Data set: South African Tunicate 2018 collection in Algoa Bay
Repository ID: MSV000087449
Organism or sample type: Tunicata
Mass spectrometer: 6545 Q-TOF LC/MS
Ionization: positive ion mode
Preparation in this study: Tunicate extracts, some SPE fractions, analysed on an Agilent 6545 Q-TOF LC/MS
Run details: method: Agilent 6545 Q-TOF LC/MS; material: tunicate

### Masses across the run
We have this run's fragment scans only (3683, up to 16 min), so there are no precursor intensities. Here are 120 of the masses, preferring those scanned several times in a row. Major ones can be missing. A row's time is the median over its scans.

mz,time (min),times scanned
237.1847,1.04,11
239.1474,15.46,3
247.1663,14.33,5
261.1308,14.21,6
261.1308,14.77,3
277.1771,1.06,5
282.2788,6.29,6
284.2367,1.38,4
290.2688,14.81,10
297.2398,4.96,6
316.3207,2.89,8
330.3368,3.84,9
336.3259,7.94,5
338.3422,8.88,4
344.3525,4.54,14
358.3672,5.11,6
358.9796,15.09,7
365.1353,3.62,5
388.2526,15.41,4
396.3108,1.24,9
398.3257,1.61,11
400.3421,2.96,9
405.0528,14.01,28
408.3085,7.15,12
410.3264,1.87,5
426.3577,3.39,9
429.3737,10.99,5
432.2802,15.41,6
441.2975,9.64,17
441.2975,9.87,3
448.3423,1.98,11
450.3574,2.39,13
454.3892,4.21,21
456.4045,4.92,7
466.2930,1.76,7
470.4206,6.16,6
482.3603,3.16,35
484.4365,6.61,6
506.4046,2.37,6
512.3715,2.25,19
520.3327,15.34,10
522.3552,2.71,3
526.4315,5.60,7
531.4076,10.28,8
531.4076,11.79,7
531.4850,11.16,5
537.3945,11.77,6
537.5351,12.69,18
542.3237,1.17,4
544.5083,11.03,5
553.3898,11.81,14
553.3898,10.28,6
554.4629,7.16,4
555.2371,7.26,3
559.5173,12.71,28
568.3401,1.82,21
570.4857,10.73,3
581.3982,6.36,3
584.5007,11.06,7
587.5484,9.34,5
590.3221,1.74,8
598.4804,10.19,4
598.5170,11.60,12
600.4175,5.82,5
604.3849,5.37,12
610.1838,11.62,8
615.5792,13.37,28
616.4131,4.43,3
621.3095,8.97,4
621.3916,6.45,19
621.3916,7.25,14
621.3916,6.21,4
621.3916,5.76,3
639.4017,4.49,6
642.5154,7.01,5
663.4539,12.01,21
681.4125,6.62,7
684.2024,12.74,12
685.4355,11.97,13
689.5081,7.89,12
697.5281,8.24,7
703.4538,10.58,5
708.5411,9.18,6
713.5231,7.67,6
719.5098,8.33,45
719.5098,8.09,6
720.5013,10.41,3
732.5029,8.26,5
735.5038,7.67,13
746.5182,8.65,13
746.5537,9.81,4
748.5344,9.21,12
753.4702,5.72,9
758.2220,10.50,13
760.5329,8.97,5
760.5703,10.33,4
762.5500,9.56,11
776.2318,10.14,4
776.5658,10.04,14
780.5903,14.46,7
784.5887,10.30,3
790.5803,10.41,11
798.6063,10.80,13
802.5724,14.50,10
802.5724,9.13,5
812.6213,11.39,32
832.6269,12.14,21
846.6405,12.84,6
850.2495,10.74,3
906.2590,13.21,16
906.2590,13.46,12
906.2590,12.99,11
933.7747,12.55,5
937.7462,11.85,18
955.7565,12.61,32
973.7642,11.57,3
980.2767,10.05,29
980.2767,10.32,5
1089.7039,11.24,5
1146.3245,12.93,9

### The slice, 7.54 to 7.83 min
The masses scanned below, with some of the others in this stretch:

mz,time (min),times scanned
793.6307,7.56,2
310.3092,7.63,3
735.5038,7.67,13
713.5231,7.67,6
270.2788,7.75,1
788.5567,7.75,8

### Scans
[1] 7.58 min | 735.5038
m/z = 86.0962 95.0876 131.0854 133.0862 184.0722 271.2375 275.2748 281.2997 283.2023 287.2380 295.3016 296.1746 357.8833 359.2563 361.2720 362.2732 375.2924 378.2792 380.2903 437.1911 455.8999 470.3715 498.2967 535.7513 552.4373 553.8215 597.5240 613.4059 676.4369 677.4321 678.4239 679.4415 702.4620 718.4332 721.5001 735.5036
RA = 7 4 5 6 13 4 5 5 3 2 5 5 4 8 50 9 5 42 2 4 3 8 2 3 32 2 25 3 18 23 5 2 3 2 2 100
Tentatively the lipid SM 34:4;O3 (C39H73N2O7P, [M+Na]+). This scan alone may not settle the call.
Annotated peaks:
86.0962 = C5H12N+
131.0854 = C10H11+
271.2375 = C15H31N2O2+
378.2792 = C26H36NO+
470.3715 = C25H54NNaO3P+
735.5036 = C39H73N2NaO7P+ (precursor)

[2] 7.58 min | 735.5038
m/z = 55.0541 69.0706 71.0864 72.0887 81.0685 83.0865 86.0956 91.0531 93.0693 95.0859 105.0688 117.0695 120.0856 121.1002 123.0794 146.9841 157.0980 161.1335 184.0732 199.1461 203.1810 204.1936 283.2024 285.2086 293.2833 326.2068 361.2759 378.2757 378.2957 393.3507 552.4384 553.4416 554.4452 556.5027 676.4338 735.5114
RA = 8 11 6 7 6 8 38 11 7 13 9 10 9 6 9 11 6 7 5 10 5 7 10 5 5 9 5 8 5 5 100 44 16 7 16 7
Likely formula C39H73N2O7P ([M+Na]+, ion C39H73N2NaO7P+). Class: Sphingolipids. This scan alone may not settle the call.
Annotated peaks:
55.0541 = C4H7+
69.0706 = C5H9+
71.0864 = C5H11+
86.0956 = C5H12N+
93.0693 = C7H9+
95.0859 = C7H11+
105.0688 = C8H9+
117.0695 = C9H9+
121.1002 = C9H13+
123.0794 = C8H11O+
146.9841 = C4H4O4P+
293.2833 = C20H37O+
378.2957 = C21H41NNaO3+
676.4338 = C36H64NNaO7P+ (loss of C3H9N)
735.5114 = C39H73N2NaO7P+ (precursor)

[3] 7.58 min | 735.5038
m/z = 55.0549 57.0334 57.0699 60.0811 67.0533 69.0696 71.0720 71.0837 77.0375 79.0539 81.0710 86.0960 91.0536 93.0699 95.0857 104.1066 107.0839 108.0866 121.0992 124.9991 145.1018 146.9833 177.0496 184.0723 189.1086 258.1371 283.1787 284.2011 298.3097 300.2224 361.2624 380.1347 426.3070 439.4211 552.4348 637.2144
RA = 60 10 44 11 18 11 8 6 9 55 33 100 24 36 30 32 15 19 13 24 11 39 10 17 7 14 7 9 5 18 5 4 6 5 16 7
Tentatively the lipid SM 34:4;O3 (C39H73N2O7P, [M+Na]+).
Annotated peaks:
55.0549 = C4H7+
57.0334 = C3H5O+
57.0699 = C4H9+
60.0811 = C3H10N+
67.0533 = C5H7+
69.0696 = C5H9+
77.0375 = C6H5+
79.0539 = C6H7+
86.0960 = C5H12N+
91.0536 = C7H7+
93.0699 = C7H9+
95.0857 = C7H11+
104.1066 = C5H14NO+
145.1018 = C11H13+
146.9833 = C4H4O4P+
284.2011 = C19H26NO+
298.3097 = C19H40NO+

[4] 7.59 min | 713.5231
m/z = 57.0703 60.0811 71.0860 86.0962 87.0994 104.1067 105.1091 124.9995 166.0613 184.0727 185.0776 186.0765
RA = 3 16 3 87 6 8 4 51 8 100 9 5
Elutes with scan 1, and together they fit one molecule, C39H73N2O7P, as [M+Na]+ there and [M+H]+ here. Probably SM 34:4;O3, C39H73N2O7P, as [M+H]+. This ion alone may not settle the call.
Annotated peaks:
60.0811 = C3H10N+
86.0962 = C5H12N+
104.1067 = C5H14NO+
124.9995 = C2H6O4P+
184.0727 = C5H15NO4P+

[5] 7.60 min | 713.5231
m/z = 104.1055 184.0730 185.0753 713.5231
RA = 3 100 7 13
Elutes with scan 1, and together they fit one molecule, C39H73N2O7P, as [M+Na]+ there and [M+H]+ here. Tentatively the lipid SM 34:4;O3 (C39H73N2O7P, [M+H]+).
Annotated peaks:
184.0730 = C5H15NO4P+
713.5231 = C39H74N2O7P+ (precursor)

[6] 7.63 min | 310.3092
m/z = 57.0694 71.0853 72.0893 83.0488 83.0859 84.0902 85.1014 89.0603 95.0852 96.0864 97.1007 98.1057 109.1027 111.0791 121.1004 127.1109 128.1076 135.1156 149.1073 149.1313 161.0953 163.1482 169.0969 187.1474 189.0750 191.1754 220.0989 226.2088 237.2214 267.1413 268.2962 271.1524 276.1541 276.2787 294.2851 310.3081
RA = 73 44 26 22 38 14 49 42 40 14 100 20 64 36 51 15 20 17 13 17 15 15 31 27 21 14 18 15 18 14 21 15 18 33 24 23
Tentatively the lipid FA 20:1 amide (C20H39NO, [M+H]+).

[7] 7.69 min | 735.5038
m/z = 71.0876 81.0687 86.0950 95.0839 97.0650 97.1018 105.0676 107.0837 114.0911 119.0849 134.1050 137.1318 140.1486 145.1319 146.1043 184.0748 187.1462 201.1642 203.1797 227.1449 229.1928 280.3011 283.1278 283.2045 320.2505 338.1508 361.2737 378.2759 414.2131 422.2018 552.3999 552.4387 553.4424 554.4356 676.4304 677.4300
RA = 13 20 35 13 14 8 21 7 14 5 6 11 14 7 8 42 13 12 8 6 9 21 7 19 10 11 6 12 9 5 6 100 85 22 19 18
Elutes with scan 4, and the two masses fit one molecule, C39H73N2O7P, as [M+H]+ there and [M+Na]+ here. Tentatively the lipid SM 34:4;O3 (C39H73N2O7P, [M+Na]+). This scan alone may not settle the call.
Annotated peaks:
97.0650 = C6H9O+
97.1018 = C7H13+
114.0911 = C6H12NO+
119.0849 = C9H11+
137.1318 = C10H17+
184.0748 = C12H10NO+
201.1642 = C15H21+
203.1797 = C15H23+
280.3011 = C19H38N+
676.4304 = C36H64NNaO7P+ (loss of C3H9N)

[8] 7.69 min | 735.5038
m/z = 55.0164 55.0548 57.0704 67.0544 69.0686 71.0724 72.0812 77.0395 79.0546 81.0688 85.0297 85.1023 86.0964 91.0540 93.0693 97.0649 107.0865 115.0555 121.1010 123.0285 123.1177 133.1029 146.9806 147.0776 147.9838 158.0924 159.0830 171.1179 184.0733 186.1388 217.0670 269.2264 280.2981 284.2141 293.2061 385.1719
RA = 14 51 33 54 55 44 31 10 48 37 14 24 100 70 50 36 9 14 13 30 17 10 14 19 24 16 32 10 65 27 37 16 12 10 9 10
Elutes with scan 4, and together they fit one molecule, C39H73N2O7P, as [M+H]+ there and [M+Na]+ here. The ion is then C39H73N2NaO7P+.
Annotated peaks:
55.0164 = CH4NaO+
55.0548 = C4H7+
57.0704 = C4H9+
67.0544 = C5H7+
72.0812 = C4H10N+
79.0546 = C6H7+
81.0688 = C6H9+
86.0964 = C5H12N+
91.0540 = C7H7+
93.0693 = C7H9+
97.0649 = C6H9O+
121.1010 = C9H13+
123.1177 = C9H15+
146.9806 = C4N2NaO3+
147.0776 = C8H12NaO+
269.2264 = C20H29+
280.2981 = C19H38N+

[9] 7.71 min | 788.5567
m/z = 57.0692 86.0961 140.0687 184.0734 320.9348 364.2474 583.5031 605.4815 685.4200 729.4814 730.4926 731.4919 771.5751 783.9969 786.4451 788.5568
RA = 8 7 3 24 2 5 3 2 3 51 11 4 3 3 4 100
Tentative composition C44H80NNaO7P+. Class: Glycerophospholipids.
Annotated peaks:
57.0692 = C4H9+
86.0961 = C5H12N+
140.0687 = C5H11NNaO2+
729.4814 = C41H71NaO7P+ (loss of C3H9N)
730.4926 = C41H72NaO7P+•
788.5568 = C44H80NNaO7P+ (precursor)

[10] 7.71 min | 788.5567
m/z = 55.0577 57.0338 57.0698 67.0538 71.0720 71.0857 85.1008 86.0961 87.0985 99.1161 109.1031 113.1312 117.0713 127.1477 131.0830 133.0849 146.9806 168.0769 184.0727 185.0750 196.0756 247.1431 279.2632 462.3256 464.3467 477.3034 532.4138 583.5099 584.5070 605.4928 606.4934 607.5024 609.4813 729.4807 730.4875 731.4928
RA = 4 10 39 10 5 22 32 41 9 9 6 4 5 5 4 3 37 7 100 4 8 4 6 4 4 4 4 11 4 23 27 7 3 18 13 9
Composition C44H80NNaO7P+; not identified further. Class: Glycerophospholipids.
Annotated peaks:
57.0338 = C3H5O+
57.0698 = C4H9+
67.0538 = C5H7+
71.0857 = C5H11+
85.1008 = C6H13+
86.0961 = C5H12N+
99.1161 = C7H15+
127.1477 = C9H19+
196.0756 = C13H10NO+
247.1431 = C10H25NaO3P+
583.5099 = C39H67O3+
729.4807 = C41H71NaO7P+ (loss of C3H9N)
730.4875 = C41H72NaO7P+•

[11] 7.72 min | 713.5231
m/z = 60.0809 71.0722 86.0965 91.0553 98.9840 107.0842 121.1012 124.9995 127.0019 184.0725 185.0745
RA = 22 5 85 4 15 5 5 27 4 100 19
Comes out with scan 1, and together they fit one molecule, C39H73N2O7P, as [M+Na]+ there and [M+H]+ here. Probably SM 34:4;O3, C39H73N2O7P, as [M+H]+. This ion alone may not settle the call.
Annotated peaks:
60.0809 = C3H10N+
86.0965 = C5H12N+
98.9840 = H4O4P+
121.1012 = C9H13+
124.9995 = C2H6O4P+
184.0725 = C5H15NO4P+

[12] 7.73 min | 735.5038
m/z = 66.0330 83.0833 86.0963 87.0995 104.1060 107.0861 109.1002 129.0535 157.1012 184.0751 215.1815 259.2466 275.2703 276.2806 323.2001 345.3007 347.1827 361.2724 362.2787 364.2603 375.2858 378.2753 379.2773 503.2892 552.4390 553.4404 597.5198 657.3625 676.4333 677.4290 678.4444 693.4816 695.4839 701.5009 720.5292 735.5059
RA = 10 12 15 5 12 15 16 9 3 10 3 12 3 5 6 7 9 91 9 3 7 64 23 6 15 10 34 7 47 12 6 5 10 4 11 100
Elutes with scan 4, and the two masses fit one molecule, C39H73N2O7P, as [M+H]+ there and [M+Na]+ here. Tentatively the lipid SM 34:4;O3 (C39H73N2O7P, [M+Na]+). This scan alone may not settle the call.
Annotated peaks:
66.0330 = C4H4N+
86.0963 = C5H12N+
104.1060 = C5H14NO+
107.0861 = C8H11+
109.1002 = C8H13+
184.0751 = C12H10NO+
323.2001 = C22H27O2+
345.3007 = C20H41O4+
676.4333 = C36H64NNaO7P+ (loss of C3H9N)
677.4290 = C35H63N2NaO7P+ (loss of C4H10)
678.4444 = C36H66NNaO7P+ (loss of C3H7N)
693.4816 = C38H71NaO7P+ (loss of CH2N2)
735.5059 = C39H73N2NaO7P+ (precursor)

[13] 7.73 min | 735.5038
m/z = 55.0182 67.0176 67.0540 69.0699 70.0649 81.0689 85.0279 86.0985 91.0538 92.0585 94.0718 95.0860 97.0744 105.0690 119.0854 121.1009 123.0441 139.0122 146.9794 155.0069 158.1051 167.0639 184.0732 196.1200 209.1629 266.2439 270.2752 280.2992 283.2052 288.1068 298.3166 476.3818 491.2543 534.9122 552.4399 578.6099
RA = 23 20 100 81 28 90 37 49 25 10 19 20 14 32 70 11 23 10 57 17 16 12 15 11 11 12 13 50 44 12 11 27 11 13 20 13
Elutes with scan 4, and together they fit one molecule, C39H73N2O7P, as [M+H]+ there and [M+Na]+ here. Going by this scan only: Fragments with one fitting formula: 123.0441 C7H7O2+, 121.1009 C9H13+, 119.0854 C9H11+, 105.0690 C8H9+, 95.0860 C7H11+, 91.0538 C7H7+, 85.0279 C4H5O2+, 70.0649 C4H8N+, 69.0699 C5H9+, 67.0540 C5H7+, 55.0182 C3H3O+. Possible markers: 91.0538 (benzyl or tropylium), 70.0649 (proline immonium).

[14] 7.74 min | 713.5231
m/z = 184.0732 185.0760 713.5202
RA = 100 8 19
Elutes with scan 1, and together they fit one molecule, C39H73N2O7P, as [M+Na]+ there and [M+H]+ here. From this scan alone: Tentatively the lipid SM 34:3;O4 (C39H75N2O8P, [M+H-H2O]+).
Annotated peaks:
184.0732 = C5H15NO4P+
713.5202 = C39H74N2O7P+ (precursor)

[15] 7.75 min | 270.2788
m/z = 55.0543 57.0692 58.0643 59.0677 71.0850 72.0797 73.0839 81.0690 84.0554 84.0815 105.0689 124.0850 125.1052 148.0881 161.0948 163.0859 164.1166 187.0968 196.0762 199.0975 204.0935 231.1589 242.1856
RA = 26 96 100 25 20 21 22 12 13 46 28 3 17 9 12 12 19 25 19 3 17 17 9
Likely formula C17H35NO ([M+H]+, ion C17H36NO+).
Annotated peaks:
55.0543 = C4H7+
57.0692 = C4H9+
58.0643 = C3H8N+
71.0850 = C5H11+
81.0690 = C6H9+
84.0815 = C5H10N+

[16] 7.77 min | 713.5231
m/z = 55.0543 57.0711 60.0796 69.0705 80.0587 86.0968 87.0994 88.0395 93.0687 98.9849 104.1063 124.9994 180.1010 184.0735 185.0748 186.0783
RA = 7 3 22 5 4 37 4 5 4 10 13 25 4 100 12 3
Comes out with scan 1, and the two masses fit one molecule, C39H73N2O7P, as [M+Na]+ there and [M+H]+ here. Probably SM 34:4;O3, C39H73N2O7P, as [M+H]+. This ion alone may not settle the call.
Annotated peaks:
55.0543 = C4H7+
69.0705 = C5H9+
86.0968 = C5H12N+
88.0395 = C3H6NO2+
98.9849 = H4O4P+
104.1063 = C5H14NO+
124.9994 = C2H6O4P+
180.1010 = C10H14NO2+
184.0735 = C5H15NO4P+

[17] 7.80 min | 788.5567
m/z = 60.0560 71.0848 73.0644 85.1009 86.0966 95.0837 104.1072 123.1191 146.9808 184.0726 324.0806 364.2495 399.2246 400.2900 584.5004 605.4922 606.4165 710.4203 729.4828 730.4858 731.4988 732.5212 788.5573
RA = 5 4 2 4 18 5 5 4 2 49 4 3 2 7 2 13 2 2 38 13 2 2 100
Tentative composition C44H80NNaO7P+. Class: Glycerophospholipids.
Annotated peaks:
71.0848 = C5H11+
85.1009 = C6H13+
86.0966 = C5H12N+
104.1072 = C5H14NO+
146.9808 = C2H5NaO4P+
364.2495 = C21H34NO4+
729.4828 = C41H71NaO7P+ (loss of C3H9N)
731.4988 = C41H73NaO7P+ (loss of C3H7N)
788.5573 = C44H80NNaO7P+ (precursor)

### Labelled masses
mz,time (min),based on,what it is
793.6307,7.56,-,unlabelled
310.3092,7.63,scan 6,"tentatively FA 20:1 amide, C20H39NO [M+H]+"
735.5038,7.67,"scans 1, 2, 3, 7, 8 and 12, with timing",probably [M+Na]+ of the molecule that gives 713.5231 (likely SM 34:4;O3)
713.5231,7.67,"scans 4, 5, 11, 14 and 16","likely SM 34:4;O3, C39H73N2O7P [M+H]+"
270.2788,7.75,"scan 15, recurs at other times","probably C17H35NO [M+H]+ (perhaps background, or a peak's tail)"
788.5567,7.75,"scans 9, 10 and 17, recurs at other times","tentatively C44H80NNaO7P+ (perhaps background, or a peak's tail)"

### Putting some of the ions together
- At 7.67 min, 2 masses probably come from one molecule, likely SM 34:4;O3 (C39H73N2O7P): 713.5231 [M+H]+ and 735.5038 [M+Na]+.